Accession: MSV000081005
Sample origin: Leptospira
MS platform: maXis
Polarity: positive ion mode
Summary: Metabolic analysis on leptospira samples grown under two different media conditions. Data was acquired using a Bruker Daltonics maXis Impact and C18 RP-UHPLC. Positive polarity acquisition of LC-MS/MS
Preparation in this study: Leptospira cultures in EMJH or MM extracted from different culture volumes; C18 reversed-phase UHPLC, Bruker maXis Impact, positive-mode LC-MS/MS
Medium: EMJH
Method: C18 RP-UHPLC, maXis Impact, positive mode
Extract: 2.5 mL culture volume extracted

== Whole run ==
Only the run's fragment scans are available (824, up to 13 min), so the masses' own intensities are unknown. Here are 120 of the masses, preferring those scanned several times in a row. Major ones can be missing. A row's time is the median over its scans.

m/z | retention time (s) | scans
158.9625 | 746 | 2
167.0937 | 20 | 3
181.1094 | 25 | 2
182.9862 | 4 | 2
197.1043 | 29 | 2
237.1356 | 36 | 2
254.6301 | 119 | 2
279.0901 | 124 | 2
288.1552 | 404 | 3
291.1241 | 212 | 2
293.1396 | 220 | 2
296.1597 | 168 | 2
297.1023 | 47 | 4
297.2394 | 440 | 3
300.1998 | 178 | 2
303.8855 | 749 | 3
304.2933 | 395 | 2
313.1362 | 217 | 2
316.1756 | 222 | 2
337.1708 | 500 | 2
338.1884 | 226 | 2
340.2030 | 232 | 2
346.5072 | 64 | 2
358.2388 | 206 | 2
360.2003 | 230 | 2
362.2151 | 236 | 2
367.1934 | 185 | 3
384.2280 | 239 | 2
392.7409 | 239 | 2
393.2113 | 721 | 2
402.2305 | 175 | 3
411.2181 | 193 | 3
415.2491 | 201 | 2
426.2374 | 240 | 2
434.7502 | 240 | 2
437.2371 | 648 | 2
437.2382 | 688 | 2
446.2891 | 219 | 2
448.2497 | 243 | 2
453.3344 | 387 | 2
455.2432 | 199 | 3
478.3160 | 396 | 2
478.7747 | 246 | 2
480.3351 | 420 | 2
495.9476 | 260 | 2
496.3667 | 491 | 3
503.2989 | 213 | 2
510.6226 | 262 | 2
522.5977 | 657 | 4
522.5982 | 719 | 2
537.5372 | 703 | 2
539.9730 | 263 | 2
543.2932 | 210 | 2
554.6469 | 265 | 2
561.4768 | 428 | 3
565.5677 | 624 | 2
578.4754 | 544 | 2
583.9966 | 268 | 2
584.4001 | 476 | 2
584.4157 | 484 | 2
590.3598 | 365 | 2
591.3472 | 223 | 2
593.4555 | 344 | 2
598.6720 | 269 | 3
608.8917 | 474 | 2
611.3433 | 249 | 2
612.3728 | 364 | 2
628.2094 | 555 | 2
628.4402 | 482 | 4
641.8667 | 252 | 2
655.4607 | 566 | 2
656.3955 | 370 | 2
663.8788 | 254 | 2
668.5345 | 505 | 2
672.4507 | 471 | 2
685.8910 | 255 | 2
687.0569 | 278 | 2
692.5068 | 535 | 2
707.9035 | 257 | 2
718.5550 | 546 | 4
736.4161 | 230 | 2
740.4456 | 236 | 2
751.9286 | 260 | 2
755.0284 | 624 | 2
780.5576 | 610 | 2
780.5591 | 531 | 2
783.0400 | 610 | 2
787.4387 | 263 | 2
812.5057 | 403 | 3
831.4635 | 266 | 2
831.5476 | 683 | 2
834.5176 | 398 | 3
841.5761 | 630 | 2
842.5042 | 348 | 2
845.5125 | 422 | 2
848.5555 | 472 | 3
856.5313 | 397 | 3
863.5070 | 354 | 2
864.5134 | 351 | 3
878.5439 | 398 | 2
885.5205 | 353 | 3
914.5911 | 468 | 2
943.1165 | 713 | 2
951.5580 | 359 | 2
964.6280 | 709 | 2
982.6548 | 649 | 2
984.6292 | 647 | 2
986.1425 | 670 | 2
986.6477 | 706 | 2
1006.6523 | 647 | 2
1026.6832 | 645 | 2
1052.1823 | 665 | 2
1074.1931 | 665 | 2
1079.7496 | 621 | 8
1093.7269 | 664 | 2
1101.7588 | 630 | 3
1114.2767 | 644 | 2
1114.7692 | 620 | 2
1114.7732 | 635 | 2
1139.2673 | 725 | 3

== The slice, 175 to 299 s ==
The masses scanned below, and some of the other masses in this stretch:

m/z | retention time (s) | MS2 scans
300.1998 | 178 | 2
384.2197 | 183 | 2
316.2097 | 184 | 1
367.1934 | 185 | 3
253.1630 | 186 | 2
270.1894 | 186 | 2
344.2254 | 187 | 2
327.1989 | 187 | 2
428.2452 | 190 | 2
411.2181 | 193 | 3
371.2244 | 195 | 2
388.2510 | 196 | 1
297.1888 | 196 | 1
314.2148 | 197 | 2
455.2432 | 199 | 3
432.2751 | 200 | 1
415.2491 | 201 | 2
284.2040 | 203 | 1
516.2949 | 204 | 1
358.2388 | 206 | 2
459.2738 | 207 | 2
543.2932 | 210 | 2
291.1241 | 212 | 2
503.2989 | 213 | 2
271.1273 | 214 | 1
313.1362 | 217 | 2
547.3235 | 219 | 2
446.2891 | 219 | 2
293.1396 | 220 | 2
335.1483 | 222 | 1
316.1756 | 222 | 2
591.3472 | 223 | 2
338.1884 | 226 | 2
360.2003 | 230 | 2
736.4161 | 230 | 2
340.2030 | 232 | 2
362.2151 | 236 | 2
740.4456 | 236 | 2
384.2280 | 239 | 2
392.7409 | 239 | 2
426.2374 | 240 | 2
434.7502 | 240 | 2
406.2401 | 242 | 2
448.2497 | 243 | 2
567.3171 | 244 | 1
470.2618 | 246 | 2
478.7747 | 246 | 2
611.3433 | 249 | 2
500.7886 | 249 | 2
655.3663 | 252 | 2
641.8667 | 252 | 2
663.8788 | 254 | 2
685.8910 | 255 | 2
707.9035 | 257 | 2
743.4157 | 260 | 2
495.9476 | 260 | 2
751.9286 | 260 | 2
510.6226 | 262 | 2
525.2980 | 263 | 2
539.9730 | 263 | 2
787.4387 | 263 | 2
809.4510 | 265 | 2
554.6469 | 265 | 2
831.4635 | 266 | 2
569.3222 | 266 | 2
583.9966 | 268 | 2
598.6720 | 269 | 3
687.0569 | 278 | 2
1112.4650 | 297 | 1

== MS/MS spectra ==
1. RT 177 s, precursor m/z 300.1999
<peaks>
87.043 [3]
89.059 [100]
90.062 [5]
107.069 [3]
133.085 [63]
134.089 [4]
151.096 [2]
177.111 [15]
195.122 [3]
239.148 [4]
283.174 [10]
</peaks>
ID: [M+NH4]+ of C12H26O7; best candidate, uncertain: Hexaethylene glycol, OCCOCCOCCOCCOCCOCCO. This scan alone may not settle the call.
Possible structures for C12H26O7 [M+NH4]+ (probability): 0.67 Hexaethylene glycol, OCCOCCOCCOCCOCCOCCO; 0.33 something else
Assigned peaks: 283.174 C12H27O7+ loss of NH3; 239.148 C10H23O6+ loss of C2H7NO; 133.085 C6H13O3+; 89.059 C4H9O2+

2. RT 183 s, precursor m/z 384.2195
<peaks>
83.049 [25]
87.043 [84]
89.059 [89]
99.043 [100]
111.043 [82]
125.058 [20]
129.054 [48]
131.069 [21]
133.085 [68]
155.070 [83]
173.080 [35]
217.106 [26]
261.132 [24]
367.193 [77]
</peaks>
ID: Likely formula C16H30O9 ([M+NH4]+, ion C16H34NO9+).
Possible structures for C16H30O9 [M+NH4]+ (probability): 0.26 OCCOCCOCCOC=COC=COCCOCCOCCO; 0.74 something else
Assigned peaks: 367.193 C16H31O9+ loss of NH3; 173.080 C8H13O4+; 155.070 C8H11O3+; 133.085 C6H13O3+; 131.069 C6H11O3+; 129.054 C6H9O3+; 125.058 C7H9O2+; 111.043 C6H7O2+; 99.043 C5H7O2+; 89.059 C4H9O2+; 87.043 C4H7O2+; 83.049 C5H7O+

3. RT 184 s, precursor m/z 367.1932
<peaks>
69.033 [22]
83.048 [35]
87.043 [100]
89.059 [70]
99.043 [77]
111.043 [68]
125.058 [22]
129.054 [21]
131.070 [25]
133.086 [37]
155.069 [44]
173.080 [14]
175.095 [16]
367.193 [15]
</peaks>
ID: Appears at about the same time as scan 2, and together they fit one molecule, C16H30O9, as [M+NH4]+ there and [M+H]+ here. The ion is then C16H31O9+.
Possible structures for C16H30O9 [M+H]+ (probability): 0.40 OCCOCCOCCOC=COC=COCCOCCOCCO; 0.06 OCCOCCOCCOC1COC2C(OCCOCCO)COC12 (in silico); 0.54 something else
Assigned peaks: 367.193 C16H31O9+ precursor; 175.095 C8H15O4+ loss of C8H16O5; 173.080 C8H13O4+ loss of C8H18O5; 155.069 C8H11O3+; 133.086 C6H13O3+; 131.070 C6H11O3+; 129.054 C6H9O3+; 125.058 C7H9O2+; 111.043 C6H7O2+; 99.043 C5H7O2+; 89.059 C4H9O2+; 87.043 C4H7O2+; 83.048 C5H7O+; 69.033 C4H5O+

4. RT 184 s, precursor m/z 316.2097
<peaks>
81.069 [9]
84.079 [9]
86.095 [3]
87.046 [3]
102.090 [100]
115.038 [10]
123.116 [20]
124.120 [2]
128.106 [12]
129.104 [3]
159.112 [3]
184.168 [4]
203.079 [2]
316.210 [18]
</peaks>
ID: Likely formula C16H29NO5 ([M+H]+, ion C16H30NO5+).
Possible structures for C16H29NO5 [M+H]+ (probability): 0.11 COC(=O)CCC(=O)OCCN1C(C)(C)CC(O)CC1(C)C; 0.03 CC1(C)CC(OC(=O)CCCC(=O)O)CC(C)(C)N1CCO (in silico); 0.03 COC(=O)CCC(=O)OC1CC(C)(C)N(CCO)C(C)(C)C1 (in silico); 0.83 something else
Assigned peaks: 316.210 C16H30NO5+ precursor; 128.106 C7H14NO+ loss of C9H16O4; 123.116 C9H15+ loss of C7H15NO5; 115.038 C5H7O3+; 102.090 C5H12NO+; 84.079 C5H10N+; 81.069 C6H9+

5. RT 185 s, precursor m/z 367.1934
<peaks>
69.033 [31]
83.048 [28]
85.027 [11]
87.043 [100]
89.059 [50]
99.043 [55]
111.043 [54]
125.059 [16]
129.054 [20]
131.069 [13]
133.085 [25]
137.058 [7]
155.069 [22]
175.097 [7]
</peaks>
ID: Appears at about the same time as scan 2, and together they fit one molecule, C16H30O9, as [M+NH4]+ there and [M+H]+ here. So this ion is probably C16H31O9+.
Possible structures for C16H30O9 [M+H]+ (probability): 0.40 OCCOCCOCCOC=COC=COCCOCCOCCO; 0.06 OCCOCCOCCOC1COC2C(OCCOCCO)COC12 (in silico); 0.54 something else
Assigned peaks: 175.097 C8H15O4+ loss of C8H16O5; 155.069 C8H11O3+; 137.058 C8H9O2+; 133.085 C6H13O3+; 131.069 C6H11O3+; 129.054 C6H9O3+; 125.059 C7H9O2+; 111.043 C6H7O2+; 99.043 C5H7O2+; 89.059 C4H9O2+; 87.043 C4H7O2+; 85.027 C4H5O2+; 83.048 C5H7O+; 69.033 C4H5O+

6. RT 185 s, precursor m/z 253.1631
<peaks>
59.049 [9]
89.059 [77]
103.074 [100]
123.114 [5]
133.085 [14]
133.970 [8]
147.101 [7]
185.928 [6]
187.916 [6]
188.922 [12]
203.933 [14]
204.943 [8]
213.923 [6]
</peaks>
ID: Likely 2,5,8,11,14-Pentaoxahexadecan-16-ol, COCCOCCOCCOCCOCCO (C11H24O6, [M+H]+). Class: Organooxygen compounds.
Possible structures for C11H24O6 [M+H]+ (probability): 0.81 2,5,8,11,14-Pentaoxahexadecan-16-ol, COCCOCCOCCOCCOCCO; 0.19 something else
Assigned peaks: 147.101 C7H15O3+ (piece *CCOCCOCCOC); 133.085 C6H13O3+ loss of C5H12O3; 103.074 C5H11O2+ (piece *CCOCCOC); 89.059 C4H9O2+ loss of C7H16O4; 59.049 C3H7O+ loss of C8H18O5

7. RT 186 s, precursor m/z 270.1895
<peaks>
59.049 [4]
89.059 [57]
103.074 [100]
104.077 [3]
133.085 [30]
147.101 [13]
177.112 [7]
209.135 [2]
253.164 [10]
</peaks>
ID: Comes out with scan 6, and the two masses fit one molecule, C11H24O6, as [M+H]+ there and [M+NH4]+ here. 2,5,8,11,14-Pentaoxahexadecan-16-ol, COCCOCCOCCOCCOCCO; C11H24O6, [M+NH4]+. No standard was run.
Possible structures for C11H24O6 [M+NH4]+ (probability): 0.95 2,5,8,11,14-Pentaoxahexadecan-16-ol, COCCOCCOCCOCCOCCO; 0.05 something else
Assigned peaks: 253.164 C11H25O6+ loss of NH3; 147.101 C7H15O3+ (piece *CCOCCOCCOC); 133.085 C6H13O3+; 103.074 C5H11O2+ (piece *CCOCCOC); 89.059 C4H9O2+

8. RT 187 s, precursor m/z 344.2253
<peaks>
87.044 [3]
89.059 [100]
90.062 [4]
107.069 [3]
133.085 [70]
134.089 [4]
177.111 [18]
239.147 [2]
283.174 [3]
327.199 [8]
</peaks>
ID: heptaethylene glycol, OCCOCCOCCOCCOCCOCCOCCO; C14H30O8, [M+NH4]+. No standard was run. Class: Organooxygen compounds.
Possible structures for C14H30O8 [M+NH4]+ (probability): 0.96 heptaethylene glycol, OCCOCCOCCOCCOCCOCCOCCO; 0.04 something else
Assigned peaks: 327.199 C14H31O8+ loss of NH3; 133.085 C6H13O3+ (piece *CCOCCOCCO); 89.059 C4H9O2+ (piece *CCOCCO)

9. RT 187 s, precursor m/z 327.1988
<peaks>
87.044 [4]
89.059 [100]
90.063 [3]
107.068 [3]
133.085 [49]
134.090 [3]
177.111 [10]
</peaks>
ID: Elutes with scan 8, and together they fit one molecule, C14H30O8, as [M+NH4]+ there and [M+H]+ here. heptaethylene glycol, OCCOCCOCCOCCOCCOCCOCCO; C14H30O8, [M+H]+. No standard was run.
Possible structures for C14H30O8 [M+H]+ (probability): 0.98 heptaethylene glycol, OCCOCCOCCOCCOCCOCCOCCO; 0.02 something else
Assigned peaks: 133.085 C6H13O3+ (piece *CCOCCOCCO); 89.059 C4H9O2+ (piece *CCOCCO)

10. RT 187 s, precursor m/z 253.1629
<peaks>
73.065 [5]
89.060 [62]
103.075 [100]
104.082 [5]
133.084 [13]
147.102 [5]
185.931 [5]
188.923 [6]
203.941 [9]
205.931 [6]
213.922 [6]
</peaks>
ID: Likely 2,5,8,11,14-Pentaoxahexadecan-16-ol, COCCOCCOCCOCCOCCO (C11H24O6, [M+H]+).
Possible structures for C11H24O6 [M+H]+ (probability): 0.82 2,5,8,11,14-Pentaoxahexadecan-16-ol, COCCOCCOCCOCCOCCO; 0.18 something else
Assigned peaks: 147.102 C7H15O3+ (piece *CCOCCOCCOC); 133.084 C6H13O3+ loss of C5H12O3; 103.075 C5H11O2+ (piece *CCOCCOC); 89.060 C4H9O2+ loss of C7H16O4; 73.065 C4H9O+ loss of C7H16O5

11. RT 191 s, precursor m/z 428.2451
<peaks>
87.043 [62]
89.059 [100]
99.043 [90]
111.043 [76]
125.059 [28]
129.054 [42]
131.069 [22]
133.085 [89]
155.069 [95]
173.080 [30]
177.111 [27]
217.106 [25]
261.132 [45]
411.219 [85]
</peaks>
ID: Likely formula C18H34O10 ([M+NH4]+, ion C18H38NO10+).
Assigned peaks: 411.219 C18H35O10+ loss of NH3; 217.106 C10H17O5+; 173.080 C8H13O4+; 155.069 C8H11O3+; 133.085 C6H13O3+; 131.069 C6H11O3+; 129.054 C6H9O3+; 125.059 C7H9O2+; 111.043 C6H7O2+; 99.043 C5H7O2+; 89.059 C4H9O2+; 87.043 C4H7O2+

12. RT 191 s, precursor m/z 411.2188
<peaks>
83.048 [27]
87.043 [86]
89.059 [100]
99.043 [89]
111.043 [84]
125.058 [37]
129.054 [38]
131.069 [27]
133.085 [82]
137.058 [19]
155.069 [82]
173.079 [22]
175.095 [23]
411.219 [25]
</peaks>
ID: Comes out with scan 11, and the two masses fit one molecule, C18H34O10, as [M+NH4]+ there and [M+H]+ here. That would make the ion C18H35O10+.
Possible structures for C18H34O10 [M+H]+ (probability): 0.10 OCCOCCOCCOC1COC2C(OCCOCCOCCO)COC12 (in silico); 0.90 something else
Assigned peaks: 411.219 C18H35O10+ precursor; 175.095 C8H15O4+; 173.079 C8H13O4+; 155.069 C8H11O3+; 137.058 C8H9O2+; 133.085 C6H13O3+; 131.069 C6H11O3+; 129.054 C6H9O3+; 125.058 C7H9O2+; 111.043 C6H7O2+; 99.043 C5H7O2+; 89.059 C4H9O2+; 87.043 C4H7O2+; 83.048 C5H7O+

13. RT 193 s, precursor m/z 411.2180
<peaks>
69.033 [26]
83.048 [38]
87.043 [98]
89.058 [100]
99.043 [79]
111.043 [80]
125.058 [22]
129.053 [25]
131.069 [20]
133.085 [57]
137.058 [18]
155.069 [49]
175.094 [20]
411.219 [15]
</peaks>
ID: Comes out with scan 11, and together they fit one molecule, C18H34O10, as [M+NH4]+ there and [M+H]+ here. So this ion is probably C18H35O10+.
Possible structures for C18H34O10 [M+H]+ (probability): 0.10 OCCOCCOCCOC1COC2C(OCCOCCOCCO)COC12 (in silico); 0.90 something else
Assigned peaks: 411.219 C18H35O10+ precursor; 155.069 C8H11O3+; 137.058 C8H9O2+; 133.085 C6H13O3+; 131.069 C6H11O3+; 129.053 C6H9O3+; 125.058 C7H9O2+; 111.043 C6H7O2+; 99.043 C5H7O2+; 89.058 C4H9O2+; 87.043 C4H7O2+; 83.048 C5H7O+; 69.033 C4H5O+

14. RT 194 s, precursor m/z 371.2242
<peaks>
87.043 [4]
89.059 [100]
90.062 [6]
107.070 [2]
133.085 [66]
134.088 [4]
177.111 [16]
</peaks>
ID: Octaethylene glycol, OCCOCCOCCOCCOCCOCCOCCOCCO; C16H34O9, [M+H]+. No standard was run.
Possible structures for C16H34O9 [M+H]+ (probability): 0.92 Octaethylene glycol, OCCOCCOCCOCCOCCOCCOCCOCCO; 0.08 something else
Assigned peaks: 133.085 C6H13O3+ (piece *CCOCCOCCO); 89.059 C4H9O2+ (piece *CCOCCO); 87.043 C4H7O2+

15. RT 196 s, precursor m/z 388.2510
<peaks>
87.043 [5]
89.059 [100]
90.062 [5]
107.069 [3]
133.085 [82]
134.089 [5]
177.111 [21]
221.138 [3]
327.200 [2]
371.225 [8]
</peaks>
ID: Appears at about the same time as scan 14, and together they fit one molecule, C16H34O9, as [M+H]+ there and [M+NH4]+ here. Likely Octaethylene glycol, OCCOCCOCCOCCOCCOCCOCCOCCO (C16H34O9, [M+NH4]+). Class: Organooxygen compounds.
Possible structures for C16H34O9 [M+NH4]+ (probability): 0.89 Octaethylene glycol, OCCOCCOCCOCCOCCOCCOCCOCCO; 0.11 something else
Assigned peaks: 371.225 C16H35O9+ loss of NH3; 133.085 C6H13O3+ (piece *CCOCCOCCO); 89.059 C4H9O2+ (piece *CCOCCO); 87.043 C4H7O2+

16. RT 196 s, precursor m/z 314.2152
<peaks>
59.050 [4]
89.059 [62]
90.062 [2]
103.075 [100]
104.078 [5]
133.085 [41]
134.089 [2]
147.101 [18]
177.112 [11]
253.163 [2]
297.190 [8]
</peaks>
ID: Ion formula probably C13H32NO7+.
Possible structures for C13H28O7 [M+NH4]+ (probability): 0.20 hexaethylene glycol monomethyl ether, COCCOCCOCCOCCOCCOCCO; 0.80 something else
Assigned peaks: 297.190 C13H29O7+ loss of NH3; 147.101 C7H15O3+; 133.085 C6H13O3+; 103.075 C5H11O2+; 89.059 C4H9O2+

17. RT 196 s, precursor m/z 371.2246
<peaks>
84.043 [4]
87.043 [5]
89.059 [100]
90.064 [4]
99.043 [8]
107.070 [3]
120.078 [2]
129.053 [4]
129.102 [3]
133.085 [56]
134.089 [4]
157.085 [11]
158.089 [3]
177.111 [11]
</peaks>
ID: Likely Octaethylene glycol, OCCOCCOCCOCCOCCOCCOCCOCCO (C16H34O9, [M+H]+). Class: Organooxygen compounds.
Possible structures for C16H34O9 [M+H]+ (probability): 0.90 Octaethylene glycol, OCCOCCOCCOCCOCCOCCOCCOCCO; 0.10 something else
Assigned peaks: 157.085 C8H13O3+; 133.085 C6H13O3+ (piece *CCOCCOCCO); 129.053 C6H9O3+; 99.043 C5H7O2+; 89.059 C4H9O2+ (piece *CCOCCO); 87.043 C4H7O2+

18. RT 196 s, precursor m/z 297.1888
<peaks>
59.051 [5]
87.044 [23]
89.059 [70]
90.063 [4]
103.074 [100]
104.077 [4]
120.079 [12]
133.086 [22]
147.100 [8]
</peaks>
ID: Likely hexaethylene glycol monomethyl ether, COCCOCCOCCOCCOCCOCCO (C13H28O7, [M+H]+).
Possible structures for C13H28O7 [M+H]+ (probability): 0.75 hexaethylene glycol monomethyl ether, COCCOCCOCCOCCOCCOCCO; 0.25 something else
Assigned peaks: 147.100 C7H15O3+ (piece *CCOCCOCCOC); 133.086 C6H13O3+ loss of C7H16O4; 103.074 C5H11O2+ (piece *CCOCCOC); 89.059 C4H9O2+; 87.044 C4H7O2+; 59.051 C3H7O+

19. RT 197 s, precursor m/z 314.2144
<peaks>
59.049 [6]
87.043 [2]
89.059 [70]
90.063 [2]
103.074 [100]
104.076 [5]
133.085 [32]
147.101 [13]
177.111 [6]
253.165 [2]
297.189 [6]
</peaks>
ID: Elutes with scan 18, and the two masses fit one molecule, C13H28O7, as [M+H]+ there and [M+NH4]+ here. Likely hexaethylene glycol monomethyl ether, COCCOCCOCCOCCOCCOCCO (C13H28O7, [M+NH4]+). Class: Organooxygen compounds.
Possible structures for C13H28O7 [M+NH4]+ (probability): 0.78 hexaethylene glycol monomethyl ether, COCCOCCOCCOCCOCCOCCO; 0.22 something else
Assigned peaks: 297.189 C13H29O7+ loss of NH3; 147.101 C7H15O3+ (piece *CCOCCOCCOC); 133.085 C6H13O3+; 103.074 C5H11O2+ (piece *CCOCCOC); 89.059 C4H9O2+; 59.049 C3H7O+

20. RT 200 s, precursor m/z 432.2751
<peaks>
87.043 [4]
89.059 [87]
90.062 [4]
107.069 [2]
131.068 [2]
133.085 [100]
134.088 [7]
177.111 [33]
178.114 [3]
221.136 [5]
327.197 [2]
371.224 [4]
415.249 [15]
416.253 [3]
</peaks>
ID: Likely Nonaethylene glycol, OCCOCCOCCOCCOCCOCCOCCOCCOCCO (C18H38O10, [M+NH4]+).
Possible structures for C18H38O10 [M+NH4]+ (probability): 0.79 Nonaethylene glycol, OCCOCCOCCOCCOCCOCCOCCOCCOCCO; 0.21 something else
Assigned peaks: 221.136 C10H21O5+ (piece *CCOCCOCCOCCOCCO); 133.085 C6H13O3+ (piece *CCOCCOCCO); 89.059 C4H9O2+ (piece *CCOCCO); 87.043 C4H7O2+

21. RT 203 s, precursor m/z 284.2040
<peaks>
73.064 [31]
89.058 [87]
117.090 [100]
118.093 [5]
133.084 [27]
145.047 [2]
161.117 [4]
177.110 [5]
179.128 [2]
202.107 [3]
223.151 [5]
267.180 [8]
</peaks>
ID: [M+NH4]+ of C12H26O6; best candidate, uncertain: 3,6,9,12,15-Pentaoxaheptadecan-1-ol, CCOCCOCCOCCOCCOCCO.
Possible structures for C12H26O6 [M+NH4]+ (probability): 0.61 3,6,9,12,15-Pentaoxaheptadecan-1-ol, CCOCCOCCOCCOCCOCCO; 0.39 something else
Assigned peaks: 267.180 C12H27O6+ loss of NH3; 133.084 C6H13O3+; 117.090 C6H13O2+; 89.058 C4H9O2+; 73.064 C4H9O+

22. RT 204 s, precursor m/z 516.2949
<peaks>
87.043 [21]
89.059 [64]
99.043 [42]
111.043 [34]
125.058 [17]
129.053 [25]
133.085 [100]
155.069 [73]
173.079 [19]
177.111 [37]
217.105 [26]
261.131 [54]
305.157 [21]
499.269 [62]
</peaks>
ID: Likely formula C22H42O12 ([M+NH4]+, ion C22H46NO12+).
Possible structures for C22H42O12 [M+NH4]+ (probability): 0.35 OCCOCCOCCOCCOC1COC2C(OCCOCCOCCOCCO)COC12; 0.16 O=C(CCCCC(=O)OCCOCCOCCOCCO)OCCOCCOCCOCCO; 0.49 something else
Assigned peaks: 261.131 C12H21O6+; 217.105 C10H17O5+; 173.079 C8H13O4+; 155.069 C8H11O3+; 133.085 C6H13O3+; 129.053 C6H9O3+; 125.058 C7H9O2+; 111.043 C6H7O2+; 99.043 C5H7O2+; 89.059 C4H9O2+; 87.043 C4H7O2+

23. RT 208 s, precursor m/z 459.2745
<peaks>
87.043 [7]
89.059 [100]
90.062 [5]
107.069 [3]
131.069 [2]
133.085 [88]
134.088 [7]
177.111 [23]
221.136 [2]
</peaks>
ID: decaethylene glycol, OCCOCCOCCOCCOCCOCCOCCOCCOCCOCCO; C20H42O11, [M+H]+. No standard was run.
Possible structures for C20H42O11 [M+H]+ (probability): 0.91 decaethylene glycol, OCCOCCOCCOCCOCCOCCOCCOCCOCCOCCO; 0.09 something else
Assigned peaks: 133.085 C6H13O3+ (piece *CCOCCOCCO); 89.059 C4H9O2+ (piece *CCOCCO); 87.043 C4H7O2+

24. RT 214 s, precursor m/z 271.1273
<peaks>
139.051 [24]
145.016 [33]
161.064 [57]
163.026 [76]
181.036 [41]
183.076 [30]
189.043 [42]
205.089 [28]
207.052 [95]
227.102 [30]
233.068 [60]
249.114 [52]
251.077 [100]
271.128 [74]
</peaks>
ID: Reads as calcium adduct ion (CaC9H24N2O3Na+).

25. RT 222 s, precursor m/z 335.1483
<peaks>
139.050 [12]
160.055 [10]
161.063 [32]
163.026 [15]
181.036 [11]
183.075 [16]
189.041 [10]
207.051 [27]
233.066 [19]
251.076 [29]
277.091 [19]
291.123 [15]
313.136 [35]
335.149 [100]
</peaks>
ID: Reads as calcium adduct ion (CaC15H25N3O3+).

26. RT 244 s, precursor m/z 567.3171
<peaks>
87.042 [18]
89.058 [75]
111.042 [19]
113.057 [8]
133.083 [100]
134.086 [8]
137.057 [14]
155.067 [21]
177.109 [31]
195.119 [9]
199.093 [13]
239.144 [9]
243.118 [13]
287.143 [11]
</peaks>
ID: Ion formula probably C25H52NaO10S+. The call may need more than this one scan.

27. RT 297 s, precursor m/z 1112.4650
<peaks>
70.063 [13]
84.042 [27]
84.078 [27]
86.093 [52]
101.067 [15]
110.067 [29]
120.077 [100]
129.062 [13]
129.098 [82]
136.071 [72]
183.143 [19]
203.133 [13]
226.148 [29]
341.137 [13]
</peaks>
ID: Ion formula probably C49H70N13O13S2+.
Assigned peaks: 203.133 C8H19N4S+; 136.071 C3H10N3O3+; 120.077 C3H10N3O2+

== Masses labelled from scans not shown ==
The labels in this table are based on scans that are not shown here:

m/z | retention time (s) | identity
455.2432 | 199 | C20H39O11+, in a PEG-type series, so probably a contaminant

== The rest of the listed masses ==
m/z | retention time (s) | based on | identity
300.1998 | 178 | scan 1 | tentatively Hexaethylene glycol, C12H26O7 [M+NH4]+, usually a lab contaminant
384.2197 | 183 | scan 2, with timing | probably [M+NH4]+ of the molecule that gives 367.1934 (C16H30O9), in a PEG-type series, so probably a contaminant
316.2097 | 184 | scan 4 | probably C16H29NO5 [M+H]+
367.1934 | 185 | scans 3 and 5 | probably C16H30O9 [M+H]+, in a PEG-type series, so probably a contaminant
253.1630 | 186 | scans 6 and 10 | likely 2,5,8,11,14-Pentaoxahexadecan-16-ol, C11H24O6 [M+H]+, usually a lab contaminant
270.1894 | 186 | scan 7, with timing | probably [M+NH4]+ of the molecule that gives 253.1630 (likely 2,5,8,11,14-Pentaoxahexadecan-16-ol), usually a lab contaminant
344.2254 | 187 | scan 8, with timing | probably [M+NH4]+ of the molecule that gives 327.1989 (heptaethylene glycol), usually a lab contaminant
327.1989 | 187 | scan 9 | heptaethylene glycol, C14H30O8 [M+H]+, usually a lab contaminant
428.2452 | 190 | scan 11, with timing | probably [M+NH4]+ of the molecule that gives 411.2181 (C18H34O10), in a PEG-type series, so probably a contaminant
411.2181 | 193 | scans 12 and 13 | probably C18H34O10 [M+H]+, in a PEG-type series, so probably a contaminant
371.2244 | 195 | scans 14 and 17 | Octaethylene glycol, C16H34O9 [M+H]+, usually a lab contaminant
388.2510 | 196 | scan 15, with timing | probably [M+NH4]+ of the molecule that gives 371.2244 (Octaethylene glycol), usually a lab contaminant
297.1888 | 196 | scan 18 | likely hexaethylene glycol monomethyl ether, C13H28O7 [M+H]+, usually a lab contaminant
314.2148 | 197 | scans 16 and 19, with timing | probably [M+NH4]+ of the molecule that gives 297.1888 (likely hexaethylene glycol monomethyl ether), usually a lab contaminant
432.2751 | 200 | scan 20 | likely Nonaethylene glycol, C18H38O10 [M+NH4]+, usually a lab contaminant
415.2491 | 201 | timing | probably [M+H]+ of the molecule that gives 432.2751 (likely Nonaethylene glycol), usually a lab contaminant
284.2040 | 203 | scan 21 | tentatively 3,6,9,12,15-Pentaoxaheptadecan-1-ol, C12H26O6 [M+NH4]+, usually a lab contaminant
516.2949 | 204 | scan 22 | probably C22H42O12 [M+NH4]+, in a PEG-type series, so probably a contaminant
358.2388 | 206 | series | likely an ethoxylated polymer, in a series with steps of C2H4O
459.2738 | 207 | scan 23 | decaethylene glycol, C20H42O11 [M+H]+, usually a lab contaminant
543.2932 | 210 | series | likely an ethoxylated polymer, in a series with steps of C2H4O
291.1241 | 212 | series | likely an ethoxylated polymer, in a series with steps of C2H4O
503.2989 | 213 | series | likely an ethoxylated polymer, in a series with steps of C2H4O
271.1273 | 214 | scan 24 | probably a calcium adduct ion
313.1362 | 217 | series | likely an ethoxylated polymer, in a series with steps of C2H4O
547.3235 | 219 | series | likely an ethoxylated polymer, in a series with steps of C2H4O
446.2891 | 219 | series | likely an ethoxylated polymer, in a series with steps of C2H4O
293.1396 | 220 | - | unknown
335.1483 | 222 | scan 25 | probably a calcium adduct ion, in a PEG-type series, so probably a contaminant
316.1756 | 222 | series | likely an ethoxylated polymer, in a series with steps of C2H4O
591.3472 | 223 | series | likely an ethoxylated polymer, in a series with steps of C2H4O
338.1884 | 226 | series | likely an ethoxylated polymer, in a series with steps of C2H4O
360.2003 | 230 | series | likely an ethoxylated polymer, in a series with steps of C2H4O
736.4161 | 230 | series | likely an ethoxylated polymer, in a series with steps of C2H4O
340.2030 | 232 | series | likely an ethoxylated polymer, in a series with steps of C2H4O
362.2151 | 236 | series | likely an ethoxylated polymer, in a series with steps of C2H4O
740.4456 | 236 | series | likely an ethoxylated polymer, in a series with steps of C2H4O
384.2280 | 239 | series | likely an ethoxylated polymer, in a series with steps of C2H4O
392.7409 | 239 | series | likely an ethoxylated polymer, in a series with steps of C2H4O
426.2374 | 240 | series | likely an ethoxylated polymer, in a series with steps of C2H4O
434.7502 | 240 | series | likely an ethoxylated polymer, in a series with steps of C2H4O
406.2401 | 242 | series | likely an ethoxylated polymer, in a series with steps of C2H4O
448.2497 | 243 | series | likely an ethoxylated polymer, in a series with steps of C2H4O
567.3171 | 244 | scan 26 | tentatively C25H52NaO10S+, in a PEG-type series, so probably a contaminant
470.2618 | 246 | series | likely an ethoxylated polymer, in a series with steps of C2H4O
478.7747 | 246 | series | likely an ethoxylated polymer, in a series with steps of C2H4O
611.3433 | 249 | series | likely an ethoxylated polymer, in a series with steps of C2H4O
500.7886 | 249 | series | likely an ethoxylated polymer, in a series with steps of C2H4O
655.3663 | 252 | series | likely an ethoxylated polymer, in a series with steps of C2H4O
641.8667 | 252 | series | likely an ethoxylated polymer, in a series with steps of C2H4O
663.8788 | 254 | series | likely an ethoxylated polymer, in a series with steps of C2H4O
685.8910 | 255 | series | likely an ethoxylated polymer, in a series with steps of C2H4O
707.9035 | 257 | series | likely an ethoxylated polymer, in a series with steps of C2H4O
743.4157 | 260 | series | likely an ethoxylated polymer, in a series with steps of C2H4O
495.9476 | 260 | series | likely an ethoxylated polymer, in a series with steps of C2H4O
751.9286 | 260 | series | likely an ethoxylated polymer, in a series with steps of C2H4O
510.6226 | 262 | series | likely an ethoxylated polymer, in a series with steps of C2H4O
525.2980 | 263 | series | likely an ethoxylated polymer, in a series with steps of C2H4O
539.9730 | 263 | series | likely an ethoxylated polymer, in a series with steps of C2H4O
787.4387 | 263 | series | likely an ethoxylated polymer, in a series with steps of C2H4O
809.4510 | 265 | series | likely an ethoxylated polymer, in a series with steps of C2H4O
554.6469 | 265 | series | likely an ethoxylated polymer, in a series with steps of C2H4O
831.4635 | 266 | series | likely an ethoxylated polymer, in a series with steps of C2H4O
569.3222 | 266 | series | likely an ethoxylated polymer, in a series with steps of C2H4O
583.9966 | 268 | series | likely an ethoxylated polymer, in a series with steps of C2H4O
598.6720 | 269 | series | likely an ethoxylated polymer, in a series with steps of C2H4O
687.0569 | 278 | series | likely an ethoxylated polymer, in a series with steps of C2H4O
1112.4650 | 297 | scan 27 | tentatively C49H70N13O13S2+

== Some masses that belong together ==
- At 185 s, 2 masses probably come from one molecule, C16H30O9, in a PEG-type series, so probably a contaminant: 367.1934 [M+H]+ and 384.2197 [M+NH4]+.
- At 186 s, 2 masses probably come from one molecule, likely 2,5,8,11,14-Pentaoxahexadecan-16-ol (C11H24O6), usually a lab contaminant: 253.1630 [M+H]+ and 270.1894 [M+NH4]+.
- At 187 s, 2 masses probably come from one molecule, heptaethylene glycol (C14H30O8), usually a lab contaminant: 327.1989 [M+H]+ and 344.2254 [M+NH4]+.
- At 193 s, 2 masses probably come from one molecule, C18H34O10, in a PEG-type series, so probably a contaminant: 411.2181 [M+H]+ and 428.2452 [M+NH4]+.
- At 195 s, 2 masses probably come from one molecule, Octaethylene glycol (C16H34O9), usually a lab contaminant: 371.2244 [M+H]+ and 388.2510 [M+NH4]+.
- At 196 s, 2 masses probably come from one molecule, likely hexaethylene glycol monomethyl ether (C13H28O7), usually a lab contaminant: 297.1888 [M+H]+ and 314.2148 [M+NH4]+.
- At 200 s, 2 masses probably come from one molecule, likely Nonaethylene glycol (C18H38O10), usually a lab contaminant: 432.2751 [M+NH4]+ and 415.2491 [M+H]+.